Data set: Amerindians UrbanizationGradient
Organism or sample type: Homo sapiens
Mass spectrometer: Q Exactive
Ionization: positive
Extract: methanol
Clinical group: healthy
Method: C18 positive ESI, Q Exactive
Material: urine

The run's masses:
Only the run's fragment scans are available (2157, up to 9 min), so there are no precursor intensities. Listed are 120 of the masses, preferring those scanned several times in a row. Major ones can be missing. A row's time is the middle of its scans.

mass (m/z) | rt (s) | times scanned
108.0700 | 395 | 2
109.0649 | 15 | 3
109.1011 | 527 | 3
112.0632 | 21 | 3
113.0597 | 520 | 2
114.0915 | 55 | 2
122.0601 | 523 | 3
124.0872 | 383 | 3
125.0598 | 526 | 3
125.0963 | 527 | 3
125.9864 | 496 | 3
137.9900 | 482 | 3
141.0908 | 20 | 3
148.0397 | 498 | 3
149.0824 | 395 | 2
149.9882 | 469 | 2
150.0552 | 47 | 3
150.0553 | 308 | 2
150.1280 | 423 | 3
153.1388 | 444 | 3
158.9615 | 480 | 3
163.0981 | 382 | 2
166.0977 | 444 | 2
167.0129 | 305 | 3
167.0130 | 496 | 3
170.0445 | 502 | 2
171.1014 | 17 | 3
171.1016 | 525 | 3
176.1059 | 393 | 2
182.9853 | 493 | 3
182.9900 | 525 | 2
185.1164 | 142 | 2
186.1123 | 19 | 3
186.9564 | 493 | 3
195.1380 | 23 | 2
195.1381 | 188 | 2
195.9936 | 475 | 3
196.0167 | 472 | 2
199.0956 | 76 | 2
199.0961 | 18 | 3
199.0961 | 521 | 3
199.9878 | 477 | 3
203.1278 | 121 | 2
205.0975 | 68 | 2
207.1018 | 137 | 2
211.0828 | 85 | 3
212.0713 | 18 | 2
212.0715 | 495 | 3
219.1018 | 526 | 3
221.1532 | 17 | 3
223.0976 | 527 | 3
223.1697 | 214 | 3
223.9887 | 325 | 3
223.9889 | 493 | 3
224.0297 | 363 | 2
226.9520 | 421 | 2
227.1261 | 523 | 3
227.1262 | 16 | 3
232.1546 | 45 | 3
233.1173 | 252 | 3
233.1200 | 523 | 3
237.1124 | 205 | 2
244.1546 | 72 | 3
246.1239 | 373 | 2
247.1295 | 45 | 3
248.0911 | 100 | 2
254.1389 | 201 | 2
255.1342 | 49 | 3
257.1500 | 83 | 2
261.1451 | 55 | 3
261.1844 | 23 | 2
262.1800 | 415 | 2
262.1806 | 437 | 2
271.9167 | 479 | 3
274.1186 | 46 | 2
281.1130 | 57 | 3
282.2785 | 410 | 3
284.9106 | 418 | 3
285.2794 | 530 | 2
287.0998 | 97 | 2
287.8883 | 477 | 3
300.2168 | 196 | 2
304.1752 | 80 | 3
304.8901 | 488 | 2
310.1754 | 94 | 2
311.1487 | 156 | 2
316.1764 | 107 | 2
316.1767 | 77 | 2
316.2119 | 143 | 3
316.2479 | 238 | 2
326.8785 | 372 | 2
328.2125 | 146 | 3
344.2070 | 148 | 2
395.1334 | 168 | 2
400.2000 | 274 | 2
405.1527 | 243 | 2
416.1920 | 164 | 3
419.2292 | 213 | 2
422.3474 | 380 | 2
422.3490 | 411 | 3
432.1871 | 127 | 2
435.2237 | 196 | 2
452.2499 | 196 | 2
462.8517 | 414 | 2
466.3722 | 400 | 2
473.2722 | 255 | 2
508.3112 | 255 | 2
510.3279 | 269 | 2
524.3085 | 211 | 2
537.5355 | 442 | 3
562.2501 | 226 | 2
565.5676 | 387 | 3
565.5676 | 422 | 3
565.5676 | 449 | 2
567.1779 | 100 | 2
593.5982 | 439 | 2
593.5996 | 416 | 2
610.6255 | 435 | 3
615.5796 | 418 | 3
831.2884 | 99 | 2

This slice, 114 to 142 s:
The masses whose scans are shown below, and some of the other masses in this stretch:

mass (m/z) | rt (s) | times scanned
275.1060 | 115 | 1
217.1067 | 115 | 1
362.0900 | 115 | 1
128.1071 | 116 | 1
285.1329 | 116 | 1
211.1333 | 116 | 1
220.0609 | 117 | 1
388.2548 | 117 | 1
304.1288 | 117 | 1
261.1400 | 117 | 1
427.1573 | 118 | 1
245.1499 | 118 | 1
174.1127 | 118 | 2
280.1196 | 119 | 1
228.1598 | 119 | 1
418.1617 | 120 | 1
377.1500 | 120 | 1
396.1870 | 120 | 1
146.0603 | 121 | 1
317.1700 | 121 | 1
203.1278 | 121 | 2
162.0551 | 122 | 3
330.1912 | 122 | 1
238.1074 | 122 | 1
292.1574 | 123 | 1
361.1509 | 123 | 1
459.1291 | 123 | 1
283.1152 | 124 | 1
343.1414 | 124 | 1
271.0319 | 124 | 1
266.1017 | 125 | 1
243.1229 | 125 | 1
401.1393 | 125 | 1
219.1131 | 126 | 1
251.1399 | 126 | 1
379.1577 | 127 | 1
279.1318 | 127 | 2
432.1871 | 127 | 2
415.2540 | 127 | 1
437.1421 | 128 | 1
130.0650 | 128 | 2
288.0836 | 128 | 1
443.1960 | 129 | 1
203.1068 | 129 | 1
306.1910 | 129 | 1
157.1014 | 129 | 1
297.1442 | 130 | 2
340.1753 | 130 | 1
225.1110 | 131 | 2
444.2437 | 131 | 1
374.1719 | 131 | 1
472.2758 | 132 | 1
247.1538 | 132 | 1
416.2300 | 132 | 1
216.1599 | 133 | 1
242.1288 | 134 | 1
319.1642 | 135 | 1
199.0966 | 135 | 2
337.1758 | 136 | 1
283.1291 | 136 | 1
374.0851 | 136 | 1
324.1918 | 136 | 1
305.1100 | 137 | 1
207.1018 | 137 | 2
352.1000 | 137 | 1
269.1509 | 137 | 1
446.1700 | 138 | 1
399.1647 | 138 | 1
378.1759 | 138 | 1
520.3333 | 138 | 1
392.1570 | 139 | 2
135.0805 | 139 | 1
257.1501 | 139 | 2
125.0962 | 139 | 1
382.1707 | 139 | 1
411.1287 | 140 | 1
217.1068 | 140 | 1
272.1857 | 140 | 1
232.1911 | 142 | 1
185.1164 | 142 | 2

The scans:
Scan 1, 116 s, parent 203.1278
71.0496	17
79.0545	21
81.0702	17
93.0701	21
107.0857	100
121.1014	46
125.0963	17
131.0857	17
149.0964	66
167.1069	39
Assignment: Likely formula C10H18O4 ([M+H]+, ion C10H19O4+).
Peak assignments:
  m/z 71.0496 C4H7O+
  m/z 79.0545 C6H7+
  m/z 81.0702 C6H9+
  m/z 93.0701 C7H9+
  m/z 107.0857 C8H11+
  m/z 121.1014 C9H13+
  m/z 125.0963 C8H13O+ loss of C2H6O3
  m/z 131.0857 C10H11+
  m/z 149.0964 C10H13O+ loss of 3 H2O
  m/z 167.1069 C10H15O2+ loss of 2 H2O

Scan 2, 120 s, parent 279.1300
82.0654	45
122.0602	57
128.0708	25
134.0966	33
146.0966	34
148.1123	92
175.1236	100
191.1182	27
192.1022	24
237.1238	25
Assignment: Low-mass fragments fit 148.1123 C10H14N+, 134.0966 C9H12N+, 82.0654 C5H8N+.

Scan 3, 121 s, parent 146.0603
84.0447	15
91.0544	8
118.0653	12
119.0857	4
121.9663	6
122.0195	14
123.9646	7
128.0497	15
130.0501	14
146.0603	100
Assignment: Ion formula C9H8NO+; adduct and structure open.

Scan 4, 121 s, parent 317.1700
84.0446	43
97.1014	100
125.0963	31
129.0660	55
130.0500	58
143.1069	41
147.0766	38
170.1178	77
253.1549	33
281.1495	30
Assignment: Likely formula C14H24N2O6 ([M+H]+, ion C14H25N2O6+).
Peak assignments:
  m/z 84.0446 C4H6NO+
  m/z 97.1014 C7H13+
  m/z 125.0963 C8H13O+
  m/z 129.0660 C5H9N2O2+
  m/z 130.0500 C5H8NO3+
  m/z 143.1069 C8H15O2+
  m/z 147.0766 C5H11N2O3+
  m/z 170.1178 C9H16NO2+
  m/z 253.1549 C13H21N2O3+ loss of CH2O2 + H2O
  m/z 281.1495 C14H21N2O4+ loss of 2 H2O

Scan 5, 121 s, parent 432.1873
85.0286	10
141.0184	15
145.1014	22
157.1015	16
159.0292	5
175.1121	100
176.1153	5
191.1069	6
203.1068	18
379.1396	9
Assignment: Likely formula C19H26O10 ([M+NH4]+, ion C19H30NO10+).
Peak assignments:
  m/z 85.0286 C4H5O2+
  m/z 141.0184 C6H5O4+
  m/z 145.1014 C11H13+
  m/z 157.1015 C12H13+
  m/z 159.0292 C6H7O5+
  m/z 175.1121 C12H15O+
  m/z 191.1069 C12H15O2+
  m/z 203.1068 C13H15O2+
  m/z 379.1396 C19H23O8+ loss of 2 H2O + NH3

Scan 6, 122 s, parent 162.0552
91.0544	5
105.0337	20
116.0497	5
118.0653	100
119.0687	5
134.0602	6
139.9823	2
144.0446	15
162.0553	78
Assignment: [M+H]+, C9H7NO2, O=C(O)c1c[nH]c2ccccc12, Indole-3-carboxylic acid [level 2].
Peak assignments:
  m/z 91.0544 C7H7+ loss of C2HNO2
  m/z 116.0497 C8H6N+ loss of CH2O2
  m/z 118.0653 C8H8N+ loss of CO2
  m/z 134.0602 C8H8NO+ loss of CO
  m/z 144.0446 C9H6NO+ loss of H2O
  m/z 162.0553 C9H8NO2+ (precursor)

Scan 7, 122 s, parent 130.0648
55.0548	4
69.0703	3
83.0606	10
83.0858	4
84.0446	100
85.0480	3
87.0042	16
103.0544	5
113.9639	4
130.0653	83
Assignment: Tentative composition C9H8N+. May be an in-source fragment. Much of the strong signal is not assigned to this ion.

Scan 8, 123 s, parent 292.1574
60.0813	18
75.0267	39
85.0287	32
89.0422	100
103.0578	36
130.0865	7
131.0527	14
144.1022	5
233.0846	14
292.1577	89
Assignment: Tentative composition C13H26NO4S+. A better scan would help confirm this.
Peak assignments:
  m/z 60.0813 C3H10N+
  m/z 75.0267 C3H7S+
  m/z 85.0287 C4H5O2+
  m/z 89.0422 C4H9S+
  m/z 103.0578 C5H11S+
  m/z 130.0865 C6H12NO2+
  m/z 131.0527 C6H11OS+
  m/z 144.1022 C7H14NO2+
  m/z 233.0846 C10H17O4S+ loss of C3H9N
  m/z 292.1577 C13H26NO4S+ (precursor)

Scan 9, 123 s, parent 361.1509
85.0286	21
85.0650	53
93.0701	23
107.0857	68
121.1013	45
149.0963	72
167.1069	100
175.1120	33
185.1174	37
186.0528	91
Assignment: Tentative composition C16H25O9+.
Peak assignments:
  m/z 85.0286 C4H5O2+
  m/z 85.0650 C5H9O+
  m/z 93.0701 C7H9+
  m/z 107.0857 C8H11+
  m/z 121.1013 C9H13+
  m/z 149.0963 C10H13O+
  m/z 167.1069 C10H15O2+
  m/z 175.1120 C12H15O+
  m/z 185.1174 C10H17O3+
  m/z 186.0528 C8H10O5+•

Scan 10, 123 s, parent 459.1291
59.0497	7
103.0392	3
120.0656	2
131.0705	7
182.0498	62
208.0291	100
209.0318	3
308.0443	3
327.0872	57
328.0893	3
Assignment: [M+H]+ of C16H22N6O8S, probably CSc1nc(NC(=O)NC(C(=O)O)C(C)O)c2ncn(C3OC(CO)C(O)C3O)c2n1. Likely class: Purine nucleosides.
Peak assignments:
  m/z 59.0497 C3H7O+
  m/z 131.0705 C6H11O3+
  m/z 182.0498 C6H8N5S+
  m/z 208.0291 C7H6N5OS+
  m/z 327.0872 C11H15N6O4S+ from *n1cnc2c(NC(=O)NC(C(=O)O)C(C)O)nc(SC)nc21
Chance of each structure for C16H22N6O8S [M+H]+:
  0.74 CSc1nc(NC(=O)NC(C(=O)O)C(C)O)c2ncn(C3OC(CO)C(O)C3O)c2n1
  0.26 something else

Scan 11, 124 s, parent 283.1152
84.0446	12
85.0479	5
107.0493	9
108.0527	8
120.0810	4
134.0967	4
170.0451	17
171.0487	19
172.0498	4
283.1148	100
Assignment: Low-mass fragments fit 134.0967 C9H12N+, 120.0810 C8H10N+, 84.0446 C4H6NO+.

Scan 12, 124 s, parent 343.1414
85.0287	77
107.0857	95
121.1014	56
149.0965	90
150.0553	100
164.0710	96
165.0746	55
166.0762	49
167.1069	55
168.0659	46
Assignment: Low-mass fragments fit 149.0965 C10H13O+, 121.1014 C9H13+, 107.0857 C8H11+, 85.0287 C4H5O2+. Formula candidates: C17H19N4O4+ 0.08.

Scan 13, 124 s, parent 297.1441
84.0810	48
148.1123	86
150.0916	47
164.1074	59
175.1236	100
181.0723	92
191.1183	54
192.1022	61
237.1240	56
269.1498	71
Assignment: Likely formula C14H20N2O5 ([M+H]+, ion C14H21N2O5+).
Peak assignments:
  m/z 84.0810 C5H10N+
  m/z 148.1123 C10H14N+
  m/z 150.0916 C9H12NO+
  m/z 164.1074 C10H14NO+
  m/z 175.1236 C11H15N2+
  m/z 191.1183 C11H15N2O+
  m/z 192.1022 C11H14NO2+
  m/z 237.1240 C12H17N2O3+ loss of C2H4O2
  m/z 269.1498 C13H21N2O4+ loss of CO
Chance of each structure for C14H20N2O5 [M+H]+:
  0.15 CC(=O)NC(CCCCn1c(C=O)ccc1CO)C(=O)O (in silico)
  0.85 something else

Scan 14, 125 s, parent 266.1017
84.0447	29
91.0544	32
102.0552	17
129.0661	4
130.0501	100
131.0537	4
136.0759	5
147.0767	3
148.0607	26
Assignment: Putatively N-Phenylacetylglutamic acid (C13H15NO5, [M+H]+): O=C(O)CCC(NC(=O)Cc1ccccc1)C(=O)O.
Peak assignments:
  m/z 84.0447 C4H6NO+
  m/z 91.0544 C7H7+ benzyl/tropylium
  m/z 102.0552 C4H8NO2+
  m/z 130.0501 C5H8NO3+
  m/z 148.0607 C5H10NO4+ from *NC(CCC(=O)O)C(=O)O

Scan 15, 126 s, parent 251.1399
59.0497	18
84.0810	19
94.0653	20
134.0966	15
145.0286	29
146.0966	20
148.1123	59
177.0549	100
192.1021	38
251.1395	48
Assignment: Tentative composition C13H19N2O3+.
Peak assignments:
  m/z 59.0497 C3H7O+
  m/z 84.0810 C5H10N+
  m/z 94.0653 C6H8N+
  m/z 134.0966 C9H12N+
  m/z 146.0966 C10H12N+
  m/z 148.1123 C10H14N+
  m/z 177.0549 C10H9O3+ loss of C3H10N2
  m/z 192.1021 C11H14NO2+ loss of C2H5NO
  m/z 251.1395 C13H19N2O3+ (precursor)
Chance of each structure for C13H18N2O3 [M+H]+:
  0.33 COc1cc(C=CC(=O)NCCCN)ccc1O
  0.67 something else

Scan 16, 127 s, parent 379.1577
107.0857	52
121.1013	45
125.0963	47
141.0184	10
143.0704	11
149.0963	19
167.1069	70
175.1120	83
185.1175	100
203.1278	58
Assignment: Likely formula C16H26O10 ([M+H]+, ion C16H27O10+).
Peak assignments:
  m/z 107.0857 C8H11+
  m/z 121.1013 C9H13+
  m/z 125.0963 C8H13O+
  m/z 141.0184 C6H5O4+
  m/z 143.0704 C7H11O3+
  m/z 149.0963 C10H13O+
  m/z 167.1069 C10H15O2+
  m/z 175.1120 C12H15O+
  m/z 185.1175 C10H17O3+
  m/z 203.1278 C10H19O4+

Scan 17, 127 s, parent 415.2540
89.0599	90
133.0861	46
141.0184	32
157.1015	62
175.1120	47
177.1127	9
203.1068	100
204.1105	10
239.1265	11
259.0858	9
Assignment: [M+H]+ of C18H38O10, probably Nonaethylene glycol, OCCOCCOCCOCCOCCOCCOCCOCCOCCO.
Peak assignments:
  m/z 89.0599 C4H9O2+ from *CCOCCO
  m/z 133.0861 C6H13O3+ from *CCOCCOCCO
  m/z 141.0184 C6H5O4+
  m/z 157.1015 C12H13+
  m/z 175.1120 C12H15O+
  m/z 177.1127 C8H17O4+ from *CCOCCOCCOCCO
  m/z 203.1068 C13H15O2+
Chance of each structure for C18H38O10 [M+H]+:
  0.82 Nonaethylene glycol, OCCOCCOCCOCCOCCOCCOCCOCCOCCO
  0.18 something else

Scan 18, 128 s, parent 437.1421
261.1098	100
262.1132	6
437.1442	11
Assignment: Comes out with scan 5, and the two masses fit one molecule, C19H26O10, as [M+NH4]+ there and [M+Na]+ here. That would make the ion C19H26NaO10+.
Peak assignments:
  m/z 261.1098 C13H18NaO4+
  m/z 437.1442 C19H26NaO10+ (precursor)

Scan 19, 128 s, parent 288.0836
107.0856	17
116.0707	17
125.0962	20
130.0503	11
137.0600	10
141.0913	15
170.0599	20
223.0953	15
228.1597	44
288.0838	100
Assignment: Appears at about the same time as scan 14, and together they fit one molecule, C13H15NO5, as [M+H]+ there and [M+Na]+ here. From this scan alone: Low-mass fragments fit 130.0503 C5H8NO3+, 116.0707 C5H10NO2+, 107.0856 C8H11+.

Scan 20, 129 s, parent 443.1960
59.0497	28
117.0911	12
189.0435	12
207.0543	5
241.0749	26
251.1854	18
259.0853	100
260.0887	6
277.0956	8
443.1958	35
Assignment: Low-mass fragments fit 59.0497 C3H7O+. Formula candidates: C19H31N4O6S+ 0.10.

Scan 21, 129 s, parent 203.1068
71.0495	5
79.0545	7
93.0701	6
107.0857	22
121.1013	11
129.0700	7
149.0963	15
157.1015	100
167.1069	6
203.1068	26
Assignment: Ion formula C13H15O2+; adduct and structure open.
Peak assignments:
  m/z 71.0495 C4H7O+
  m/z 79.0545 C6H7+
  m/z 93.0701 C7H9+
  m/z 107.0857 C8H11+ loss of C5H4O2
  m/z 121.1013 C9H13+ loss of C4H2O2
  m/z 129.0700 C10H9+ loss of C3H6O2
  m/z 149.0963 C10H13O+ loss of C3H2O
  m/z 157.1015 C12H13+ loss of CH2O2
  m/z 203.1068 C13H15O2+ (precursor)

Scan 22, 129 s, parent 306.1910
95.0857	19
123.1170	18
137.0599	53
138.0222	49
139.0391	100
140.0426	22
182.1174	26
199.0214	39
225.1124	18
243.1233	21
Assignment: Tentative composition C14H28NO6+. A better scan would help confirm this.
Peak assignments:
  m/z 95.0857 C7H11+
  m/z 123.1170 C9H15+
  m/z 137.0599 C8H9O2+
  m/z 139.0391 C7H7O3+
  m/z 225.1124 C12H17O4+
  m/z 243.1233 C12H19O5+

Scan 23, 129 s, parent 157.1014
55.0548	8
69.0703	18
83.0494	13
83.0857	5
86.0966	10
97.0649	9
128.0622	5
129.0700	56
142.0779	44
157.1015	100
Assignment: Precursor loses C2H4 to 129.0700. Low-mass fragments fit 129.0700 C10H9+.

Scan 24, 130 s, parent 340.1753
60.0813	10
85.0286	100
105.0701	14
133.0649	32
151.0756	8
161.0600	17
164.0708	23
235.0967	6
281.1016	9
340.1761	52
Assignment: Tentatively the lipid CAR 10:4;O2 (C17H25NO6, [M+H]+).
Peak assignments:
  m/z 60.0813 C3H10N+
  m/z 85.0286 C4H5O2+
  m/z 105.0701 C8H9+
  m/z 133.0649 C9H9O+
  m/z 151.0756 C9H11O2+
  m/z 161.0600 C10H9O2+
  m/z 164.0708 C9H10NO2+
  m/z 235.0967 C13H15O4+
  m/z 281.1016 C14H17O6+ loss of C3H9N
  m/z 340.1761 C17H26NO6+ (precursor)

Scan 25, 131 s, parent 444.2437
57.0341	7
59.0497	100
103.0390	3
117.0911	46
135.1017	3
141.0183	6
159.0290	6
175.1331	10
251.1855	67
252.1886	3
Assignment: Likely formula C18H34O11 ([M+NH4]+, ion C18H38NO11+). Likely class: Organooxygen compounds.
Peak assignments:
  m/z 57.0341 C3H5O+
  m/z 59.0497 C3H7O+
  m/z 117.0911 C6H13O2+
  m/z 141.0183 C6H5O4+
  m/z 159.0290 C6H7O5+
  m/z 175.1331 C9H19O3+
  m/z 251.1855 C12H27O5+

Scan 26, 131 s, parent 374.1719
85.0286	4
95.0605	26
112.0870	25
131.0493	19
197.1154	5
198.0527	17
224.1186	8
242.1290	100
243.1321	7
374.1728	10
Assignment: Tentative composition C19H24N3O5+.
Peak assignments:
  m/z 95.0605 C5H7N2+
  m/z 112.0870 C5H10N3+
  m/z 131.0493 C9H7O+
  m/z 198.0527 C9H10O5+•
  m/z 224.1186 C14H14N3+
  m/z 242.1290 C14H16N3O+
  m/z 374.1728 C19H24N3O5+ (precursor)
Chance of each structure for C19H23N3O5 [M+H]+:
  0.09 O=C(C=Cc1ccccc1)NCCc1cn(C2OC(CO)C(O)C2O)cn1 (in silico)
  0.04 Nc1nc(=O)n(C2OC(CO)C(O)C2O)cc1C=CCCc1ccccc1
  0.87 something else

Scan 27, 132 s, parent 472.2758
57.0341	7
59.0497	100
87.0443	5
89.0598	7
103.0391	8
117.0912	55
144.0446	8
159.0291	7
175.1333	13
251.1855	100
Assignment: Likely formula C20H38O11 ([M+NH4]+, ion C20H42NO11+). A better scan would help confirm this.
Peak assignments:
  m/z 57.0341 C3H5O+
  m/z 59.0497 C3H7O+
  m/z 87.0443 C4H7O2+
  m/z 89.0598 C4H9O2+
  m/z 103.0391 C4H7O3+
  m/z 117.0912 C6H13O2+
  m/z 159.0291 C6H7O5+
  m/z 175.1333 C9H19O3+
  m/z 251.1855 C12H27O5+

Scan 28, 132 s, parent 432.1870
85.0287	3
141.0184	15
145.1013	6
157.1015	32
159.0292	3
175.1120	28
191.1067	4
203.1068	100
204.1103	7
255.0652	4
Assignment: Likely formula C19H26O10 ([M+NH4]+, ion C19H30NO10+).
Peak assignments:
  m/z 141.0184 C6H5O4+
  m/z 145.1013 C11H13+
  m/z 157.1015 C12H13+
  m/z 175.1120 C12H15O+
  m/z 203.1068 C13H15O2+

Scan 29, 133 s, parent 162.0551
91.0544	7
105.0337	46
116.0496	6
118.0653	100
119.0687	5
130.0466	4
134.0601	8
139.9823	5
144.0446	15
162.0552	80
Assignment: Ion formula C9H8NO2+; adduct and structure open.
Peak assignments:
  m/z 91.0544 C7H7+ loss of C2HNO2
  m/z 105.0337 C7H5O+ loss of C2H3NO
  m/z 116.0496 C8H6N+ loss of CH2O2
  m/z 118.0653 C8H8N+ loss of CO2
  m/z 134.0601 C8H8NO+ loss of CO
  m/z 144.0446 C9H6NO+ loss of H2O
  m/z 162.0552 C9H8NO2+ (precursor)
Chance of each structure:
  0.13 2-phenyloxazol-5(4H)-one, O=C1CN=C(c2ccccc2)O1 as [M+H]+
  0.05 Hippuric acid, O=C(O)CNC(=O)c1ccccc1 as [M+H-H2O]+
  0.82 something else

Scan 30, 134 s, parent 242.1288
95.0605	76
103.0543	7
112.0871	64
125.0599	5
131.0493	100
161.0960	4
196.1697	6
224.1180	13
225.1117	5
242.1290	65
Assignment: Ion formula C14H16N3O+; adduct and structure open.
Peak assignments:
  m/z 95.0605 C5H7N2+
  m/z 103.0543 C8H7+
  m/z 112.0871 C5H10N3+
  m/z 131.0493 C9H7O+
  m/z 224.1180 C14H14N3+ loss of H2O
  m/z 242.1290 C14H16N3O+ (precursor)

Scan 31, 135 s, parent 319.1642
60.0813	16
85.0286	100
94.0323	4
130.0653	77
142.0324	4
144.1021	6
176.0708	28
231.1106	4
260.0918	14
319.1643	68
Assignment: [M+H]+ of C17H22N2O4, probably C[N+](C)(C)CC(CC(=O)[O-])OC(=O)Cc1c[nH]c2ccccc12.
Peak assignments:
  m/z 60.0813 C3H10N+ protonated trimethylamine
  m/z 85.0286 C4H5O2+ acylcarnitine marker
  m/z 130.0653 C9H8N+ indolylmethyl (quinolinium)
  m/z 144.1021 C7H14NO2+ from *C(CC(=O)[O-])C[N+](C)(C)C
  m/z 176.0708 C10H10NO2+ from *OC(=O)Cc1c[nH]c2ccccc12
  m/z 260.0918 C14H14NO4+ loss of C3H9N
  m/z 319.1643 C17H23N2O4+ (precursor)
Chance of each structure for C17H22N2O4 [M+H]+:
  0.72 C[N+](C)(C)CC(CC(=O)[O-])OC(=O)Cc1c[nH]c2ccccc12
  0.28 something else

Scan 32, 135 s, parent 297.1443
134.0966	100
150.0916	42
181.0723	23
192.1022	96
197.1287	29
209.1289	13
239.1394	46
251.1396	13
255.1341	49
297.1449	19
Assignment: Likely formula C14H20N2O5 ([M+H]+, ion C14H21N2O5+). Likely class: Carboxylic acids and derivatives.
Peak assignments:
  m/z 134.0966 C9H12N+
  m/z 150.0916 C9H12NO+
  m/z 192.1022 C11H14NO2+
  m/z 197.1287 C10H17N2O2+
  m/z 209.1289 C11H17N2O2+ loss of C3H4O3
  m/z 239.1394 C12H19N2O3+ loss of C2H2O2
  m/z 251.1396 C13H19N2O3+ loss of CH2O2
  m/z 255.1341 C12H19N2O4+ loss of C2H2O
  m/z 297.1449 C14H21N2O5+ (precursor)

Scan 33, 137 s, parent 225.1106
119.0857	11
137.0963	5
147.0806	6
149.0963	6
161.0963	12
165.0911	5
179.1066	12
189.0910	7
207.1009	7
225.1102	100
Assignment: Precursor loses H2O to 207.1009. Low-mass fragments fit 119.0857 C9H11+.

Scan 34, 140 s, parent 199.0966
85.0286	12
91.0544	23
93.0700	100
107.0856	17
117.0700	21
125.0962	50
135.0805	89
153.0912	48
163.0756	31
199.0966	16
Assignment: Ion formula C10H15O4+; adduct and structure open.
Peak assignments:
  m/z 85.0286 C4H5O2+
  m/z 91.0544 C7H7+
  m/z 93.0700 C7H9+
  m/z 107.0856 C8H11+ loss of C2H4O4
  m/z 117.0700 C9H9+
  m/z 125.0962 C8H13O+ loss of C2H2O3
  m/z 135.0805 C9H11O+ loss of CH2O2 + H2O
  m/z 153.0912 C9H13O2+ loss of CH2O2
  m/z 163.0756 C10H11O2+ loss of 2 H2O
  m/z 199.0966 C10H15O4+ (precursor)

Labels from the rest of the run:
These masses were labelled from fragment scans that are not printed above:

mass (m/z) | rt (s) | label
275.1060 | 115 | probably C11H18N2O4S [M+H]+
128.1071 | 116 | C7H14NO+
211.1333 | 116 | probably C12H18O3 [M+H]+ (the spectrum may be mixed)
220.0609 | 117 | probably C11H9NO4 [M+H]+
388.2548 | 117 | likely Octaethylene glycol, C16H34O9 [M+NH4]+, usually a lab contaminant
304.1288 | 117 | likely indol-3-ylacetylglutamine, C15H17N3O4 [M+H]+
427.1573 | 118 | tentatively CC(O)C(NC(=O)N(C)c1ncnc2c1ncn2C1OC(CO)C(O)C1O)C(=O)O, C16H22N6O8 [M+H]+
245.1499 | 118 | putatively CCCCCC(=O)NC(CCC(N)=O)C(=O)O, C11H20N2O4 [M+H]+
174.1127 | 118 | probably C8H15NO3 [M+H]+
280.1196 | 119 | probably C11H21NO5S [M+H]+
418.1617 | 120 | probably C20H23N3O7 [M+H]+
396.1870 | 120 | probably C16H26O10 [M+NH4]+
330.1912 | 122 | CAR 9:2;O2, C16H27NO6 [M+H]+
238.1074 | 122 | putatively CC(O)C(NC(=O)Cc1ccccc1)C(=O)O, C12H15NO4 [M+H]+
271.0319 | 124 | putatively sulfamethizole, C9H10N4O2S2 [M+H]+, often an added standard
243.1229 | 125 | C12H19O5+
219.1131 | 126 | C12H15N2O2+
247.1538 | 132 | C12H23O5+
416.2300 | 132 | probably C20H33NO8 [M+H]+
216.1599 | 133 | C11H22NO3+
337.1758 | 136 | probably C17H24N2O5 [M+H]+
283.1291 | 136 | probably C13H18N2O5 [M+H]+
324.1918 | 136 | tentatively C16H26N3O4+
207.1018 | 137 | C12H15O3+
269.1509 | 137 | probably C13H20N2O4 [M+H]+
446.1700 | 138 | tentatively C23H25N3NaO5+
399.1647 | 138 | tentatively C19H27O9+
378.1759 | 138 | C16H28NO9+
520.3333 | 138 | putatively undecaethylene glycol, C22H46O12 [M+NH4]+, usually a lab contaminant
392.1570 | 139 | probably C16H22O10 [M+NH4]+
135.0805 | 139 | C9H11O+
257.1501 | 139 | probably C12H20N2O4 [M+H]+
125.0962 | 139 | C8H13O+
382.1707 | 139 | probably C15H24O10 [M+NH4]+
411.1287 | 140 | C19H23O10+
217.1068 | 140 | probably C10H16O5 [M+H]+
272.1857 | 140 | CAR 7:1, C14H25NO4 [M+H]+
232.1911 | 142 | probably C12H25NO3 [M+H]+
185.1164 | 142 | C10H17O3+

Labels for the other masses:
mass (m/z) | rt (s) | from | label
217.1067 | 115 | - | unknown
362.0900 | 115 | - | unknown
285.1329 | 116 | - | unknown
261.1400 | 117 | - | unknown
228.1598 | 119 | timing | probably [M+NH4]+ of the molecule that gives 211.1333 (C12H18O3)
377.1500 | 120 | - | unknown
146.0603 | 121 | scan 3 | probably C9H8NO+
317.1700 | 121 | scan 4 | probably C14H24N2O6 [M+H]+
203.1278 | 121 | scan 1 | probably C10H18O4 [M+H]+
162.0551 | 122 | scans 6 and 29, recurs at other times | putatively Indole-3-carboxylic acid, C9H7NO2 [M+H]+ (perhaps background, or a peak's tail)
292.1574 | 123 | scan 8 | tentatively C13H26NO4S+
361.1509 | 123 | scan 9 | tentatively C16H25O9+
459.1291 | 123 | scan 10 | likely CSc1nc(NC(=O)NC(C(=O)O)C(C)O)c2ncn(C3OC(CO)C(O)C3O)c2n1, C16H22N6O8S [M+H]+
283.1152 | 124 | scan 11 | unknown
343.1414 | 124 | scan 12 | unknown
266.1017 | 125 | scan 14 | putatively N-Phenylacetylglutamic acid, C13H15NO5 [M+H]+
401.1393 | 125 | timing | probably [M+Na]+ of the molecule that gives 379.1577 (C16H26O10)
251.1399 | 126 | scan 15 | tentatively C13H19N2O3+
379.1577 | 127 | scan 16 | probably C16H26O10 [M+H]+
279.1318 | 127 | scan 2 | unknown
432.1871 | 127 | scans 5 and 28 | probably C19H26O10 [M+NH4]+
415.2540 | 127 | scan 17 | likely Nonaethylene glycol, C18H38O10 [M+H]+, usually a lab contaminant
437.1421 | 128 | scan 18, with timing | probably [M+Na]+ of the molecule that gives 432.1871 (C19H26O10)
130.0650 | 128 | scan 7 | tentatively C9H8N+ (the spectrum may be mixed)
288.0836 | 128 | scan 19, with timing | probably [M+Na]+ of the molecule that gives 266.1017 (putatively N-Phenylacetylglutamic acid)
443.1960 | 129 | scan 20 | unknown
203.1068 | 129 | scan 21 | C13H15O2+
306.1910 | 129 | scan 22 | tentatively C14H28NO6+
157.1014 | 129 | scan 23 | unknown
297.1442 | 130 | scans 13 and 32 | probably C14H20N2O5 [M+H]+
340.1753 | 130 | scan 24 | tentatively CAR 10:4;O2, C17H25NO6 [M+H]+
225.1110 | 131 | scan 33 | unknown
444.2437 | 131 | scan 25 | probably C18H34O11 [M+NH4]+
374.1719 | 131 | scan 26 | tentatively C19H24N3O5+
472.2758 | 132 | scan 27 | probably C20H38O11 [M+NH4]+
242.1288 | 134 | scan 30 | C14H16N3O+
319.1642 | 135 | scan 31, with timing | likely C[N+](C)(C)CC(CC(=O)[O-])OC(=O)Cc1c[nH]c2ccccc12, C17H22N2O4 [M+H]+, though it may just be [M+H-H2O]+ of the molecule that gives 337.1758 (C17H24N2O5)
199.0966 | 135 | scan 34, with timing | probably [M+H-H2O]+ of the molecule that gives 217.1068 (C10H16O5)
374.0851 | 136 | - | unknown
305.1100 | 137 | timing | probably [M+Na]+ of the molecule that gives 283.1291 (C13H18N2O5)
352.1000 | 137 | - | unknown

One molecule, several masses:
- At 116 s, 2 masses probably come from one molecule, C12H18O3: 211.1333 [M+H]+ and 228.1598 [M+NH4]+.
- At 125 s, 2 masses probably come from one molecule, putatively N-Phenylacetylglutamic acid (C13H15NO5): 266.1017 [M+H]+ and 288.0836 [M+Na]+.
- At 127 s, 2 masses probably come from one molecule, C16H26O10: 379.1577 [M+H]+ and 401.1393 [M+Na]+.
- At 127 s, 2 masses probably come from one molecule, C19H26O10: 432.1871 [M+NH4]+ and 437.1421 [M+Na]+.
- At 136 s, 2 masses probably come from one molecule, C13H18N2O5: 283.1291 [M+H]+ and 305.1100 [M+Na]+.
- At 140 s, 2 masses probably come from one molecule, C10H16O5: 217.1068 [M+H]+ and 199.0966 [M+H-H2O]+.